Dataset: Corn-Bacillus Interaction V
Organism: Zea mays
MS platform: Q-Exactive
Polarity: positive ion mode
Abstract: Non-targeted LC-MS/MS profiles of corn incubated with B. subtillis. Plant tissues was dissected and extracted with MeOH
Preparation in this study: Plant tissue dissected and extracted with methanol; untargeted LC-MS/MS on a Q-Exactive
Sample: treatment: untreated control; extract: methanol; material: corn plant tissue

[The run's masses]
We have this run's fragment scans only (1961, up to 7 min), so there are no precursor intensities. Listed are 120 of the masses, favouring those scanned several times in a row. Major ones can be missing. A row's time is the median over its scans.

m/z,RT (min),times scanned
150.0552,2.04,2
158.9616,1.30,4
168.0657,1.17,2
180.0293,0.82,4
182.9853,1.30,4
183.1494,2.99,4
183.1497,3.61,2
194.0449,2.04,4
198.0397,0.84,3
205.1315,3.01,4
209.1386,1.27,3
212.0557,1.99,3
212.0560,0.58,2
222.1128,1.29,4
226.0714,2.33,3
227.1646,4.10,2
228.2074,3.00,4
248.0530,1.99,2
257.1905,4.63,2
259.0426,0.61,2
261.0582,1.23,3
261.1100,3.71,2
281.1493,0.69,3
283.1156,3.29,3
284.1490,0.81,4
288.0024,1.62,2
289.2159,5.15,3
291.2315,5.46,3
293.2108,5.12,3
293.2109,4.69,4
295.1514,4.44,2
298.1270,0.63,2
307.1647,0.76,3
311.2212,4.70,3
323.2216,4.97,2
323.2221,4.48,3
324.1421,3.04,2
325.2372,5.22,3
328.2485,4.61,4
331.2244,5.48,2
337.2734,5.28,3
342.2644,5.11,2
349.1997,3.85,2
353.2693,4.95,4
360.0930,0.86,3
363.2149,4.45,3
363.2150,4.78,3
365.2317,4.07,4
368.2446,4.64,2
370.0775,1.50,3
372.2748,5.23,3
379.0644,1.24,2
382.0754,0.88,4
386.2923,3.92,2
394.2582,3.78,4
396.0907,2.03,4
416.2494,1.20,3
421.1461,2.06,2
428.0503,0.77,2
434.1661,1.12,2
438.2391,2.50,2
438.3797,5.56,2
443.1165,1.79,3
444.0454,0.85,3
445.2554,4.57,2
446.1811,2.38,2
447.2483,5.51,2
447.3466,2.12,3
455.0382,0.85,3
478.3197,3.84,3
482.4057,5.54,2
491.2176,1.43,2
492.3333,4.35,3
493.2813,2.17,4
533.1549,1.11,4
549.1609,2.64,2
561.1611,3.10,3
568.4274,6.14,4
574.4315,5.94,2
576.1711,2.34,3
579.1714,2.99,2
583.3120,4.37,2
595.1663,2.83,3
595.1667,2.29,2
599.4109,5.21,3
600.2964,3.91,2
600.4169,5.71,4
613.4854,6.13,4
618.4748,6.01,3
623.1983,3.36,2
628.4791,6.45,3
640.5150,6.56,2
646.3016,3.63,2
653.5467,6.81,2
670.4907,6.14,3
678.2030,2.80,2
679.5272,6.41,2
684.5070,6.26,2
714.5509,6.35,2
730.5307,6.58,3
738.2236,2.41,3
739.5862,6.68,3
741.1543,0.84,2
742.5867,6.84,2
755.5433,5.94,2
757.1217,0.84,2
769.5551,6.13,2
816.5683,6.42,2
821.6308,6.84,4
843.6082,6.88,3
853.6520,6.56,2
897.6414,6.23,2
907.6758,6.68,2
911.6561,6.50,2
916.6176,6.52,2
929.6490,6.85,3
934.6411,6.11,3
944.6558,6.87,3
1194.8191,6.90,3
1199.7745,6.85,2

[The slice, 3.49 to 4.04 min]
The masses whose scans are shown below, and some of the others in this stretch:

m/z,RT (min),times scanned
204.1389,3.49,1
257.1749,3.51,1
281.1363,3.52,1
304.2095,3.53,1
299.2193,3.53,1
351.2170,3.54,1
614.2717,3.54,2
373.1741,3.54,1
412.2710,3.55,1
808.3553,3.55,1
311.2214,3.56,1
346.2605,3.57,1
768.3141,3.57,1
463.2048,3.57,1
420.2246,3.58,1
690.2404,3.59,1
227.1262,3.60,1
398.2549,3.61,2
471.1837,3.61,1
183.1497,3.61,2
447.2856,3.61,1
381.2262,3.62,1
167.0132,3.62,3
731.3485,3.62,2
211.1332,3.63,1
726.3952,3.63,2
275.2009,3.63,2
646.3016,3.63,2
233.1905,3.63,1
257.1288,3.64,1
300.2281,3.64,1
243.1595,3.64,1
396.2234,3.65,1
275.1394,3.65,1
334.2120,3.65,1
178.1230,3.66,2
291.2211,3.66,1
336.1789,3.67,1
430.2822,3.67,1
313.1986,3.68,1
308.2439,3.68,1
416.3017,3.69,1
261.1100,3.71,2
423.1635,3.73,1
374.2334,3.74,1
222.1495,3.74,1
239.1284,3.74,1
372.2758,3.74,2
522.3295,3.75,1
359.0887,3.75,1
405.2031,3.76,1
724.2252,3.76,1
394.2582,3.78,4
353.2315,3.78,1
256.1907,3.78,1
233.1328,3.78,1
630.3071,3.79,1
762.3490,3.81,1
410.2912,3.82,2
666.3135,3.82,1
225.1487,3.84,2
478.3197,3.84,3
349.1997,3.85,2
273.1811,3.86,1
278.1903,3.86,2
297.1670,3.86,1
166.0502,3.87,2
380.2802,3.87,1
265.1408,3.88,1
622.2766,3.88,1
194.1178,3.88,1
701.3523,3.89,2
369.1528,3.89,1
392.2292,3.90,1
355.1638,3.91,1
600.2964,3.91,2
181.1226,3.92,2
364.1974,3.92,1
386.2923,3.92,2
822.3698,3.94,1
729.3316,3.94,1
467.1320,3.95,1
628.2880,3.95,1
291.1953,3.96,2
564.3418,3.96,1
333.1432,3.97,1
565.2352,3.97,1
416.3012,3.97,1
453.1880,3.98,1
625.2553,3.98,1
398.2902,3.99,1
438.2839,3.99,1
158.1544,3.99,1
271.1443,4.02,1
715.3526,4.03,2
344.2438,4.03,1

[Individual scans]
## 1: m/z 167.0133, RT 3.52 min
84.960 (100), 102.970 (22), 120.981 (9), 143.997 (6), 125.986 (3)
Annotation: Reads as inorganic or metal-containing ion.

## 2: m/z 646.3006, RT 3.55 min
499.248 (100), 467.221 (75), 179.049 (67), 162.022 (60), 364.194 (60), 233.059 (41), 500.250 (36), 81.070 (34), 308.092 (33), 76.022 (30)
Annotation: Fragments with one fitting formula: 81.070 C6H9+. Formula: undetermined. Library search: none.

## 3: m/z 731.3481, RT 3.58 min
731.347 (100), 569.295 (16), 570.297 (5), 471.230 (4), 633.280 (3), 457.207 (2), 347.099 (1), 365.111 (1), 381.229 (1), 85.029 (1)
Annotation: Best ion formula, uncertain: C33H56NaO16+. This ion alone may not settle the call.
Peak formulas, by exact mass: m/z 85.029 C4H5O2+ | m/z 347.099 C14H19O10+ | m/z 381.229 C21H33O6+ | m/z 569.295 C27H46NaO11+ | m/z 731.347 precursor

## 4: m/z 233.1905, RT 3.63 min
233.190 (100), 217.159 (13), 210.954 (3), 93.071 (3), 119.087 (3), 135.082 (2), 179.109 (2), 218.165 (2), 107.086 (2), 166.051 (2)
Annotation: Best ion formula, uncertain: C16H25O+.
Peak formulas, by exact mass: m/z 93.071 C7H9+ | m/z 107.086 C8H11+ | m/z 217.159 C15H21O+ (loss of CH4) | m/z 218.165 C15H22O+• | m/z 233.190 precursor

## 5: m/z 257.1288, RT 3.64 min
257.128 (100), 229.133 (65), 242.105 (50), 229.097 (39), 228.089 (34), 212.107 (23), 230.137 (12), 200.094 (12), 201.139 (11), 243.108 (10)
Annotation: Ion formula C15H17N2O2+; adduct and structure open.
Peak formulas, by exact mass: m/z 200.094 C12H12N2O+• | m/z 201.139 C13H17N2+ (loss of C2O2) | m/z 212.107 C14H14NO+ (loss of CH3NO) | m/z 228.089 C13H12N2O2+• | m/z 229.097 C13H13N2O2+ (loss of C2H4) | m/z 229.133 C14H17N2O+ (loss of CO) | m/z 242.105 C14H14N2O2+• | m/z 257.128 precursor

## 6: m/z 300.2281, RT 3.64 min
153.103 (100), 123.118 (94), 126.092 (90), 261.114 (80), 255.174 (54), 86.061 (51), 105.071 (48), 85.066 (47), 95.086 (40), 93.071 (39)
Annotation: Fragments with one fitting formula: 95.086 C7H11+, 93.071 C7H9+, 86.061 C4H8NO+. Formula: undetermined. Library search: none.

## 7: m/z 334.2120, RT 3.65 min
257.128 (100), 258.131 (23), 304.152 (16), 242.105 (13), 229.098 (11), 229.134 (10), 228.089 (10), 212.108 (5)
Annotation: Best ion formula, uncertain: C18H28N3O3+.
Peak formulas, by exact mass: m/z 229.134 C14H17N2O+ | m/z 257.128 C15H17N2O2+

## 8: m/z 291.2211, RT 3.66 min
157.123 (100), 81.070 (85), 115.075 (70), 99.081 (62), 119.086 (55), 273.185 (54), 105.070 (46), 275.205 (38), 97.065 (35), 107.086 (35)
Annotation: Fragments with one fitting formula: 81.070 C6H9+. Formula: undetermined. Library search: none.

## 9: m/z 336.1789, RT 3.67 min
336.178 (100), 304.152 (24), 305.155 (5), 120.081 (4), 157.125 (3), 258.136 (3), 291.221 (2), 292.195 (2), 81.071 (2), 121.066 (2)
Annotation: Mass differences fit CH4O to 304.152. Fragments with one fitting formula: 120.081 C8H10N+, 81.071 C6H9+. Formula: undetermined. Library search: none.

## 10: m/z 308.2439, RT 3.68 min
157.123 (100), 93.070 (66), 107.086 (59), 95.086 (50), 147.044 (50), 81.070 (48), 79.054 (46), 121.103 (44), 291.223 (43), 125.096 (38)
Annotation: Fragments with one fitting formula: 107.086 C8H11+, 95.086 C7H11+, 93.070 C7H9+, 81.070 C6H9+, 79.054 C6H7+. Ranked ion formulas (unconfirmed): C15H34NO5+, score 0.16. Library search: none.

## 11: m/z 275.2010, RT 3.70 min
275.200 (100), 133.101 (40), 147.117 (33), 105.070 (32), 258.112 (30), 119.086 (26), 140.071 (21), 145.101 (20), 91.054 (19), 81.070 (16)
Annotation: Ion formula C18H27O2+; adduct and structure open. Likely class: Fatty Acyls.
Peak formulas, by exact mass: m/z 81.070 C6H9+ | m/z 91.054 C7H7+ | m/z 105.070 C8H9+ | m/z 119.086 C9H11+ | m/z 133.101 C10H13+ | m/z 145.101 C11H13+ | m/z 147.117 C11H15+ | m/z 275.200 precursor

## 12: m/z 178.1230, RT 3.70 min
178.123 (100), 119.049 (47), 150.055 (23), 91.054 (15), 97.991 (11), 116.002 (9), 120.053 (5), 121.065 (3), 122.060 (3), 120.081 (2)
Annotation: Ion formula C11H16NO+; adduct and structure open.
Peak formulas, by exact mass: m/z 91.054 C7H7+ (loss of C4H9NO) | m/z 119.049 C8H7O+ (loss of C3H9N) | m/z 120.081 C8H10N+ (loss of C3H6O) | m/z 121.065 C8H9O+ (loss of C3H7N) | m/z 122.060 C7H8NO+ (loss of C4H8) | m/z 178.123 precursor

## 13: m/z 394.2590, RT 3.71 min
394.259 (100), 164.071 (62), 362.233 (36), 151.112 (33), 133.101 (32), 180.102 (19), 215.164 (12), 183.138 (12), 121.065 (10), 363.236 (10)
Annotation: Ion formula C22H36NO5+; adduct and structure open.
Peak formulas, by exact mass: m/z 121.065 C8H9O+ | m/z 133.101 C10H13+ | m/z 151.112 C10H15O+ | m/z 164.071 C9H10NO2+ | m/z 180.102 C10H14NO2+ | m/z 183.138 C11H19O2+ | m/z 215.164 C12H23O3+ | m/z 362.233 C21H32NO4+ (loss of CH4O) | m/z 394.259 precursor

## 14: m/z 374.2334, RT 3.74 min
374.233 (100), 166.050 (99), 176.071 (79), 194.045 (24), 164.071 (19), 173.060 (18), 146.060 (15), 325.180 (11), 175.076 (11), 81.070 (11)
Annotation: Best ion formula, uncertain: C22H32NO4+.
Peak formulas, by exact mass: m/z 81.070 C6H9+ | m/z 146.060 C9H8NO+ | m/z 164.071 C9H10NO2+ | m/z 166.050 C8H8NO3+ | m/z 173.060 C11H9O2+ | m/z 175.076 C11H11O2+ | m/z 176.071 C10H10NO2+ | m/z 194.045 C9H8NO4+ | m/z 325.180 C21H25O3+ | m/z 374.233 precursor

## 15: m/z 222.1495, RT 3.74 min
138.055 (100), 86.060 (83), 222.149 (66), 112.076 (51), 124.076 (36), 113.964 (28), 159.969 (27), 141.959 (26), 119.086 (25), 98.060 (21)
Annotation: Best ion formula, uncertain: C13H20NO2+.
Peak formulas, by exact mass: m/z 86.060 C4H8NO+ | m/z 98.060 C5H8NO+ | m/z 112.076 C6H10NO+ | m/z 119.086 C9H11+ | m/z 124.076 C7H10NO+ (loss of C6H10O) | m/z 138.055 C7H8NO2+ (loss of C6H12) | m/z 222.149 precursor

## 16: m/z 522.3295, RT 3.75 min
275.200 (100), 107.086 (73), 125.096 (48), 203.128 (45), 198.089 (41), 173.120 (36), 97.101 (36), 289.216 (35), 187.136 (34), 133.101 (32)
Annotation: Ion formula C25H48NO10+; adduct and structure open.
Peak formulas, by exact mass: m/z 97.101 C7H13+ | m/z 107.086 C8H11+ | m/z 125.096 C8H13O+ | m/z 133.101 C10H13+ | m/z 173.120 C12H15N+• | m/z 187.136 C13H17N+• | m/z 198.089 C10H14O4+• | m/z 203.128 C10H19O4+ | m/z 275.200 C18H27O2+

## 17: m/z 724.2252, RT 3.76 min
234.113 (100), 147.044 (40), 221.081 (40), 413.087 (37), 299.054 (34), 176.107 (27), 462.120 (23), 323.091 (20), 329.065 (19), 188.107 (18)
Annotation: Ranked ion formulas (unconfirmed): C36H38NO15+, score 0.28. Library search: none.

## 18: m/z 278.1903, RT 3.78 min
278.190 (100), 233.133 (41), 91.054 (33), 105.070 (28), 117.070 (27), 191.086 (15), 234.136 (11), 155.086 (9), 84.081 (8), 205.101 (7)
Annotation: Ion formula C20H24N+; adduct and structure open. Likely class: Dibenzocycloheptenes.
Peak formulas, by exact mass: m/z 84.081 C5H10N+ | m/z 91.054 C7H7+ | m/z 105.070 C8H9+ | m/z 117.070 C9H9+ | m/z 155.086 C12H11+ | m/z 191.086 C15H11+ (loss of C5H13N) | m/z 205.101 C16H13+ (loss of C4H11N) | m/z 233.133 C18H17+ (loss of C2H7N) | m/z 278.190 precursor

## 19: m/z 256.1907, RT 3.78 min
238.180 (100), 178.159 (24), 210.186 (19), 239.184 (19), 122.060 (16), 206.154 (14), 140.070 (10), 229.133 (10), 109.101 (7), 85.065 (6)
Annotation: Ion C14H26NO3+, likely [M+H]+ of C14H25NO3; structure open.
Peak formulas, by exact mass: m/z 85.065 C5H9O+ | m/z 109.101 C8H13+ | m/z 122.060 C7H8NO+ | m/z 140.070 C7H10NO2+ | m/z 178.159 C12H20N+ (loss of C2H6O3) | m/z 206.154 C13H20NO+ | m/z 210.186 C13H24NO+ (loss of CH2O2) | m/z 238.180 C14H24NO2+ (loss of H2O)

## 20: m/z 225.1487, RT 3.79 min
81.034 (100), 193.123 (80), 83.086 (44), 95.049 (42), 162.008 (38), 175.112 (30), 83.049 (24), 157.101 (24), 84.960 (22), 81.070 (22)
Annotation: Ion C13H21O3+, likely [M+H]+ of C13H20O3; structure open.
Chance of each structure for C13H20O3 [M+H]+: methyl 8-(furan-2-yl)octanoate, COC(=O)CCCCCCCc1ccco1, p=35% | other, p=65%
Peak formulas, by exact mass: m/z 81.034 C5H5O+ | m/z 81.070 C6H9+ | m/z 83.049 C5H7O+ | m/z 83.086 C6H11+ | m/z 95.049 C6H7O+ | m/z 157.101 C12H13+ | m/z 175.112 C12H15O+ | m/z 193.123 C12H17O2+ (loss of CH4O)

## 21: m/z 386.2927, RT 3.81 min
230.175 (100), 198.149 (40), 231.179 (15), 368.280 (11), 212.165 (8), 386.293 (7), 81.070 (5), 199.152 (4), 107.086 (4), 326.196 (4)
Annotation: Best ion formula, uncertain: C21H40NO5+. This scan alone may not settle the call.
Peak formulas, by exact mass: m/z 81.070 C6H9+ | m/z 198.149 C11H20NO2+ | m/z 212.165 C12H22NO2+ | m/z 230.175 C12H24NO3+ | m/z 368.280 C21H38NO4+ (loss of H2O) | m/z 386.293 precursor

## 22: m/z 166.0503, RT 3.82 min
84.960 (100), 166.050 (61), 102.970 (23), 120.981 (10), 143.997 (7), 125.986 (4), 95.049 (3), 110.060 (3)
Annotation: Reads as calcium adduct ion (CaC2H12N3O3+).

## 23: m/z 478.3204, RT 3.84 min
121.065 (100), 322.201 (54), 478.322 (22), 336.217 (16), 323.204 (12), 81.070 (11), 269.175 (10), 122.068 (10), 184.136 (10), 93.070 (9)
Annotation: Fragments with one fitting formula: 93.070 C7H9+, 81.070 C6H9+. Formula: undetermined. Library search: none.

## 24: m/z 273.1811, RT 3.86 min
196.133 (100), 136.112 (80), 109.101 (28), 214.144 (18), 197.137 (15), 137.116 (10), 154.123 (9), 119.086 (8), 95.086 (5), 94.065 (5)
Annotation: Ion C13H25N2O4+, likely [M+NH4]+ of C13H21NO4; structure open.
Peak formulas, by exact mass: m/z 94.065 C6H8N+ | m/z 95.086 C7H11+ | m/z 109.101 C8H13+ | m/z 119.086 C9H11+ | m/z 136.112 C9H14N+ | m/z 154.123 C9H16NO+ | m/z 196.133 C11H18NO2+ (loss of C2H7NO2) | m/z 214.144 C11H20NO3+ (loss of C2H5NO)

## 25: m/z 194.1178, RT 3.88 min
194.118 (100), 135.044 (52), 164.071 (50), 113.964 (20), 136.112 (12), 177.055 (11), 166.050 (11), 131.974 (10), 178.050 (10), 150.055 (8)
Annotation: Ion formula C11H16NO2+; adduct and structure open.
Peak formulas, by exact mass: m/z 135.044 C8H7O2+ (loss of C3H9N) | m/z 136.112 C9H14N+ (loss of C2H2O2) | m/z 150.055 C8H8NO2+ (loss of C3H8) | m/z 164.071 C9H10NO2+ (loss of C2H6) | m/z 194.118 precursor

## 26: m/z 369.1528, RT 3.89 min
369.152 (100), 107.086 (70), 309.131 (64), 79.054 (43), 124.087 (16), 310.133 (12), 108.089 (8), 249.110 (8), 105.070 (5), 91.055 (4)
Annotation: Ion C16H26NaO8+, likely [M+Na]+ of C16H26O8; structure open. Likely class: Carboxylic acids and derivatives.
Chance of each structure for C16H26O8 [M+Na]+: 3,6,8-triacetyloxyoctyl acetate, CC(=O)OCCC(CCC(CCOC(C)=O)OC(C)=O)OC(C)=O, p=36% | [6-acetyloxy-2,5-bis(acetyloxymethyl)hexyl] acetate, CC(=O)OCC(CCC(COC(C)=O)COC(C)=O)COC(C)=O, p=7% | (3,5,6-triacetyloxy-2-methylheptyl) acetate, CC(=O)OCC(C)C(CC(OC(C)=O)C(C)OC(C)=O)OC(C)=O, p=6% | other, p=51%
Peak formulas, by exact mass: m/z 79.054 C6H7+ | m/z 91.055 C7H7+ | m/z 105.070 C8H9+ | m/z 107.086 C8H11+ | m/z 249.110 C12H18NaO4+ | m/z 309.131 C14H22NaO6+ (loss of C2H4O2) | m/z 369.152 precursor

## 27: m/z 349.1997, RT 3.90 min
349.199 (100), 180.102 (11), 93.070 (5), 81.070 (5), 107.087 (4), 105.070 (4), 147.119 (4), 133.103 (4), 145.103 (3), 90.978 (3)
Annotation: Best ion formula, uncertain: C20H29O5+. This scan alone may not settle the call.

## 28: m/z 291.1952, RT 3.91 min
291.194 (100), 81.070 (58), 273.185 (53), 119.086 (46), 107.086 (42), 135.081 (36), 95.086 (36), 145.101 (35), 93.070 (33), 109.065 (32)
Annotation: Level 3: related to the [M+H]+ ion of 8-[3-oxo-2-[(E)-pent-2-enyl]cyclopenten-1-yl]octanoic acid, CCC=CCC1=C(CCCCCCCC(=O)O)CCC1=O, with -H2 (-2.0157 Da). So [M+H]+ of C18H26O3. The scaffold is a hypothesis.
Peak formulas, by exact mass: m/z 81.070 C6H9+ | m/z 93.070 C7H9+ | m/z 95.086 C7H11+ | m/z 107.086 C8H11+ | m/z 109.065 C7H9O+ | m/z 119.086 C9H11+ | m/z 135.081 C9H11O+ | m/z 145.101 C11H13+ | m/z 273.185 C18H25O2+ (loss of H2O) | m/z 291.194 precursor

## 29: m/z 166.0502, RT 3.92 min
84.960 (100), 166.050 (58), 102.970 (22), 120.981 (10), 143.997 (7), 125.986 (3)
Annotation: Reads as calcium adduct ion (CaC2H12N3O3+).

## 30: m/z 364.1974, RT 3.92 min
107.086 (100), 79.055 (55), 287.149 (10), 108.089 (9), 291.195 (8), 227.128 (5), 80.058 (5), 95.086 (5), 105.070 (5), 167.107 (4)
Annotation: Comes out with scan 26, and the two masses fit one molecule, C16H26O8, as [M+Na]+ there and [M+NH4]+ here. The ion is then C16H30NO8+.
Chance of each structure for C16H26O8 [M+NH4]+: 3,6,8-triacetyloxyoctyl acetate, CC(=O)OCCC(CCC(CCOC(C)=O)OC(C)=O)OC(C)=O, p=20% | [6-acetyloxy-2,5-bis(acetyloxymethyl)hexyl] acetate, CC(=O)OCC(CCC(COC(C)=O)COC(C)=O)COC(C)=O, p=8% | 2,7,8-triacetyloxyoctyl acetate, CC(=O)OCC(CCCCC(COC(C)=O)OC(C)=O)OC(C)=O, p=4% | (3,5,6-triacetyloxy-2-methylheptyl) acetate, CC(=O)OCC(C)C(CC(OC(C)=O)C(C)OC(C)=O)OC(C)=O, p=4% | other, p=64%
Peak formulas, by exact mass: m/z 79.055 C6H7+ | m/z 95.086 C7H11+ | m/z 105.070 C8H9+ | m/z 107.086 C8H11+ | m/z 167.107 C10H15O2+ | m/z 227.128 C12H19O4+ | m/z 287.149 C14H23O6+ (loss of C2H7NO2)

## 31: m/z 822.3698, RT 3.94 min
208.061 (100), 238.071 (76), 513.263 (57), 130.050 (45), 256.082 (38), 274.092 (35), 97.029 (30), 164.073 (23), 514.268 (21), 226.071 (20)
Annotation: Fragments with one fitting formula: 130.050 C5H8NO3+. Formula: undetermined. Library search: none.

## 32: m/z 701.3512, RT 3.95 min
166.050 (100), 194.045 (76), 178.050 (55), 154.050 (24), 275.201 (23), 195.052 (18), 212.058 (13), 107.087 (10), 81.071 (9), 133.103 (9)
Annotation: Ranked ion formulas (unconfirmed): C40H47F2N4O5+, score 0.60. The first would be C40H46F2N4O5 as [M+H]+. If C40H47F2N4O5+: fragment formulas: 154.050 C7H8NO3+, 133.103 C7H14FO+, 107.087 C5H12FO+, 81.071 C6H9+. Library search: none.

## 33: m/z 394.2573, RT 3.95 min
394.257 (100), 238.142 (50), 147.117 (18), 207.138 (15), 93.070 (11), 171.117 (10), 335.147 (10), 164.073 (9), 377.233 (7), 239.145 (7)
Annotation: Best ion formula, uncertain: C20H37NNaO5+. This ion alone may not settle the call.
Peak formulas, by exact mass: m/z 93.070 C7H9+ | m/z 147.117 C11H15+ | m/z 171.117 C13H15+ | m/z 207.138 C13H19O2+ | m/z 238.142 C11H21NNaO3+ | m/z 394.257 precursor

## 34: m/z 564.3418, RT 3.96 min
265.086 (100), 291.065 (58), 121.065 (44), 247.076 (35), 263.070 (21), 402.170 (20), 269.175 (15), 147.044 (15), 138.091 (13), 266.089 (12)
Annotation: Formula: undetermined. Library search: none.

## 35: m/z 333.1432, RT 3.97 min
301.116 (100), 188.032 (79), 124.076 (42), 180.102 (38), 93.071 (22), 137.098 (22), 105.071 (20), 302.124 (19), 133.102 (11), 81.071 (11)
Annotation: Mass differences fit CH4O to 301.116. Fragments with one fitting formula: 133.102 C10H13+, 124.076 C7H10NO+, 93.071 C7H9+, 81.071 C6H9+. Formula: undetermined. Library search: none.

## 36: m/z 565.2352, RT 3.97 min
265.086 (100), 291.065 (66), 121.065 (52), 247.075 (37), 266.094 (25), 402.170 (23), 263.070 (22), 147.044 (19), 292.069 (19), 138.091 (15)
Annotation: [M+H]+ of C34H32N2O6; best candidate, uncertain: O=C(C=Cc1ccc2c(c1)C(C(=O)NCCc1ccc(O)cc1)C(c1ccc(O)cc1)O2)NCCc1ccc(O)cc1. Likely class: 2-arylbenzofuran flavonoids.
Chance of each structure for C34H32N2O6 [M+H]+: O=C(C=Cc1ccc2c(c1)C(C(=O)NCCc1ccc(O)cc1)C(c1ccc(O)cc1)O2)NCCc1ccc(O)cc1, p=66% | other, p=34%
Peak formulas, by exact mass: m/z 121.065 C8H9O+ | m/z 138.091 C8H12NO+ | m/z 147.044 C9H7O2+ | m/z 247.075 C17H11O2+ | m/z 263.070 C17H11O3+ | m/z 265.086 C17H13O3+ | m/z 266.094 C17H14O3+• | m/z 291.065 C18H11O4+ | m/z 402.170 C25H24NO4+

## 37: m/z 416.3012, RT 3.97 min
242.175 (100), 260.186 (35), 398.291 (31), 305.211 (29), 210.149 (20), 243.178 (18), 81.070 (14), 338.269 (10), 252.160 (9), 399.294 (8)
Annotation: Ion C22H42NO6+, likely [M+H]+ of C22H41NO6; structure open.
Peak formulas, by exact mass: m/z 81.070 C6H9+ | m/z 210.149 C12H20NO2+ | m/z 242.175 C13H24NO3+ | m/z 260.186 C13H26NO4+ | m/z 305.211 C19H29O3+ | m/z 338.269 C20H36NO3+ (loss of C2H6O3) | m/z 398.291 C22H40NO5+ (loss of H2O)

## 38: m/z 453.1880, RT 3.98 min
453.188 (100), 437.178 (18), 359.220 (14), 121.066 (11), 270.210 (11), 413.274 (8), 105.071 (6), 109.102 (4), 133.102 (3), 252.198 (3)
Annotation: Fragments with one fitting formula: 133.102 C10H13+, 109.102 C8H13+, 105.071 C8H9+. Formula: undetermined. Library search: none.

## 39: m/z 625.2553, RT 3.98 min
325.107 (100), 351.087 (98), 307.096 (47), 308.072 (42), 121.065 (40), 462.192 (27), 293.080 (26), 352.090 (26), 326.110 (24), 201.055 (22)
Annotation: Likely Grossamide or its isomer, COc1cc(C2Oc3c(OC)cc(C=CC(=O)NCCc4ccc(O)cc4)cc3C2C(=O)NCCc2ccc(O)cc2)ccc1O or a close isomer (C36H36N2O8, [M+H]+).
Chance of each structure for C36H36N2O8 [M+H]+: Grossamide or its isomer, COc1cc(C2Oc3c(OC)cc(C=CC(=O)NCCc4ccc(O)cc4)cc3C2C(=O)NCCc2ccc(O)cc2)ccc1O, p=36% | COc1cc(C=C(C(=O)NCCc2ccc(O)cc2)C(=Cc2ccc(O)c(OC)c2)C(=O)NCCc2ccc(O)cc2)ccc1O, p=5% | COc1cc(O)cc(C2Oc3c(OC)cc(C=CC(=O)NCCc4ccc(O)cc4)cc3C2C(=O)NCCc2ccc(O)cc2)c1, p=3% | other, p=56%
Peak formulas, by exact mass: m/z 121.065 C8H9O+ | m/z 201.055 C12H9O3+ | m/z 293.080 C18H13O4+ | m/z 307.096 C19H15O4+ | m/z 325.107 C19H17O5+ | m/z 351.087 C20H15O6+ | m/z 462.192 C27H28NO6+

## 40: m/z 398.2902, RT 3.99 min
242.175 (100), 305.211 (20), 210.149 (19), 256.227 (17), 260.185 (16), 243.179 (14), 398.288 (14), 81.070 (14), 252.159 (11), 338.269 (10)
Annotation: Comes out with scan 37, and the two masses fit one molecule, C22H41NO6, as [M+H]+ there and [M+H-H2O]+ here. That would make the ion C22H40NO5+.
Peak formulas, by exact mass: m/z 81.070 C6H9+ | m/z 210.149 C12H20NO2+ | m/z 242.175 C13H24NO3+ | m/z 252.159 C14H22NO3+ | m/z 256.227 C15H30NO2+ | m/z 260.185 C13H26NO4+ | m/z 305.211 C19H29O3+ | m/z 338.269 C20H36NO3+ (loss of C2H4O2) | m/z 398.288 precursor

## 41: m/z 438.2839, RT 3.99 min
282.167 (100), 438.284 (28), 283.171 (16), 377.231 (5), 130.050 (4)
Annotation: Elutes with scan 37, and together they fit one molecule, C22H41NO6, as [M+H]+ there and [M+Na]+ here. That would make the ion C22H41NNaO6+.
Peak formulas, by exact mass: m/z 282.167 C13H25NNaO4+ | m/z 377.231 C20H34NaO5+ (loss of C2H7NO) | m/z 438.284 precursor

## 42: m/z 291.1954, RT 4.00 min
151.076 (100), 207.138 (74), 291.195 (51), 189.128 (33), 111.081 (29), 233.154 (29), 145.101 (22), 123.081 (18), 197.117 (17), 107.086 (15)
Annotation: Ion formula C18H27O3+; adduct and structure open.
Peak formulas, by exact mass: m/z 107.086 C8H11+ | m/z 111.081 C7H11O+ | m/z 123.081 C8H11O+ | m/z 145.101 C11H13+ | m/z 151.076 C9H11O2+ | m/z 189.128 C13H17O+ | m/z 197.117 C11H17O3+ (loss of C7H10) | m/z 207.138 C13H19O2+ (loss of C5H8O) | m/z 233.154 C15H21O2+ (loss of C3H6O) | m/z 291.195 precursor

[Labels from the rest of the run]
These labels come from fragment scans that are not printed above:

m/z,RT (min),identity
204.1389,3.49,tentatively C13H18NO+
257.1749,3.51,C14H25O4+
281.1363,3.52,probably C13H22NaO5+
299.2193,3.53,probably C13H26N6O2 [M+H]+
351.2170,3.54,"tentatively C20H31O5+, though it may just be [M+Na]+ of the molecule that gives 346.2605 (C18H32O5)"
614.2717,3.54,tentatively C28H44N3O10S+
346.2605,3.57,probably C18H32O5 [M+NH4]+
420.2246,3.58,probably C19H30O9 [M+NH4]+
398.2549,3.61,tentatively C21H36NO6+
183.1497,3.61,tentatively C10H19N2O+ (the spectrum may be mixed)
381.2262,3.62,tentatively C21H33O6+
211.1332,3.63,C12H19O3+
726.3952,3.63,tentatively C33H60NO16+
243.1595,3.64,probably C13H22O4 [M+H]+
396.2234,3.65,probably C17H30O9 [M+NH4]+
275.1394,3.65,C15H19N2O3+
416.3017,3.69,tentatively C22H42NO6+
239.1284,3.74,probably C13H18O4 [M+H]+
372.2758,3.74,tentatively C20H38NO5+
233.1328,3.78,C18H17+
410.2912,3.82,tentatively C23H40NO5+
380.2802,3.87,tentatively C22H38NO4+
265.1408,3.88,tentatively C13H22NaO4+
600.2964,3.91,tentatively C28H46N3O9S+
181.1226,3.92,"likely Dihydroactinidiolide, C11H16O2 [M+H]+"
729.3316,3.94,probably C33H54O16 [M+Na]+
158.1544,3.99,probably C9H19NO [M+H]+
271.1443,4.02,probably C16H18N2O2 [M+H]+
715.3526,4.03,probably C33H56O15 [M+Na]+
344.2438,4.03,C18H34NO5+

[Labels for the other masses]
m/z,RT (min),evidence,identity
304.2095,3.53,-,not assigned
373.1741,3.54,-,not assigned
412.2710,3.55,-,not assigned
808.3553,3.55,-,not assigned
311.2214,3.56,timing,probably [M+H-H2O]+ of the molecule that gives 346.2605 (C18H32O5)
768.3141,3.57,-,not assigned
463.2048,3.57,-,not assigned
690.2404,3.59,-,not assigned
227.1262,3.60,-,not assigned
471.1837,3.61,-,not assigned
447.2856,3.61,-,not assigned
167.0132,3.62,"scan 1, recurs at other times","probably an inorganic or metal-containing ion (perhaps background, or a peak's tail)"
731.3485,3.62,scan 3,tentatively C33H56NaO16+
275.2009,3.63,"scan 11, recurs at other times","C18H27O2+ (perhaps background, or a peak's tail)"
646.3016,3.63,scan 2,not assigned
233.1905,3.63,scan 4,tentatively C16H25O+
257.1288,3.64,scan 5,C15H17N2O2+
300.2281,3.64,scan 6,not assigned
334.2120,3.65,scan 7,tentatively C18H28N3O3+
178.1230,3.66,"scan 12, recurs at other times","C11H16NO+ (perhaps background, or a peak's tail)"
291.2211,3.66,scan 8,not assigned
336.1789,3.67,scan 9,not assigned
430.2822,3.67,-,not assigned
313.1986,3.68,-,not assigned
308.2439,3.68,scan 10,not assigned
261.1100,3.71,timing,probably [M+Na]+ of the molecule that gives 239.1284 (C13H18O4)
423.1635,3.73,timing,probably [M+2Na-H]+ of the molecule that gives 396.2234 (C17H30O9)
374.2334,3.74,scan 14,tentatively C22H32NO4+
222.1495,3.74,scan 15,tentatively C13H20NO2+
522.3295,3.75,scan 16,C25H48NO10+
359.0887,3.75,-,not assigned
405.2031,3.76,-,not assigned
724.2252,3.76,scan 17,not assigned
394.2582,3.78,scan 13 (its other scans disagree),C22H36NO5+
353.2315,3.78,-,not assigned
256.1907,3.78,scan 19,probably C14H25NO3 [M+H]+
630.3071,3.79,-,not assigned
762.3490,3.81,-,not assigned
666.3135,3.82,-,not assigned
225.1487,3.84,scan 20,probably C13H20O3 [M+H]+
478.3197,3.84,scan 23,not assigned
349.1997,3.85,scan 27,tentatively C20H29O5+
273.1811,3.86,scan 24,probably C13H21NO4 [M+NH4]+
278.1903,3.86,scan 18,C20H24N+
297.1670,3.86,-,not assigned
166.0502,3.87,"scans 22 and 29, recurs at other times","probably a calcium adduct ion (perhaps background, or a peak's tail)"
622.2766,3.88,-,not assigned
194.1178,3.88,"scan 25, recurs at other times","C11H16NO2+ (perhaps background, or a peak's tail)"
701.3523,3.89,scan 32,not assigned
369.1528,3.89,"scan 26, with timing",probably [M+Na]+ of the molecule that gives 364.1974 (C16H26O8)
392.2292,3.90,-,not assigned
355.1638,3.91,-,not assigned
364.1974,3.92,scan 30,probably C16H26O8 [M+NH4]+
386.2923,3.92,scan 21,tentatively C21H40NO5+
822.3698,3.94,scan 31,not assigned
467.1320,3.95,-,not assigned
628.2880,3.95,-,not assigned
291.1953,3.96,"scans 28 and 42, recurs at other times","probably C18H26O3 [M+H]+ (perhaps background, or a peak's tail)"
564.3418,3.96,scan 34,not assigned
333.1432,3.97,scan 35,not assigned
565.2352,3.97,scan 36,"tentatively O=C(C=Cc1ccc2c(c1)C(C(=O)NCCc1ccc(O)cc1)C(c1ccc(O)cc1)O2)NCCc1ccc(O)cc1, C34H32N2O6 [M+H]+"
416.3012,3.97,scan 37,probably C22H41NO6 [M+H]+
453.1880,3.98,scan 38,not assigned
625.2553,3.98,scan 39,"likely Grossamide or its isomer, C36H36N2O8 [M+H]+"
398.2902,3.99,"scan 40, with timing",probably [M+H-H2O]+ of the molecule that gives 416.3012 (C22H41NO6)
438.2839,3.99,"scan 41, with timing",probably [M+Na]+ of the molecule that gives 416.3012 (C22H41NO6)

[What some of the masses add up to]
- At 3.57 min, 2 masses probably come from one molecule, C18H32O5: 346.2605 [M+NH4]+ and 311.2214 [M+H-H2O]+.
- At 3.65 min, 2 masses probably come from one molecule, C17H30O9: 396.2234 [M+NH4]+ and 423.1635 [M+2Na-H]+.
- At 3.74 min, 2 masses probably come from one molecule, C13H18O4: 239.1284 [M+H]+ and 261.1100 [M+Na]+.
- At 3.92 min, 2 masses probably come from one molecule, C16H26O8: 364.1974 [M+NH4]+ and 369.1528 [M+Na]+.
- At 3.97 min, 3 masses probably come from one molecule, C22H41NO6: 416.3012 [M+H]+, 438.2839 [M+Na]+ and 398.2902 [M+H-H2O]+.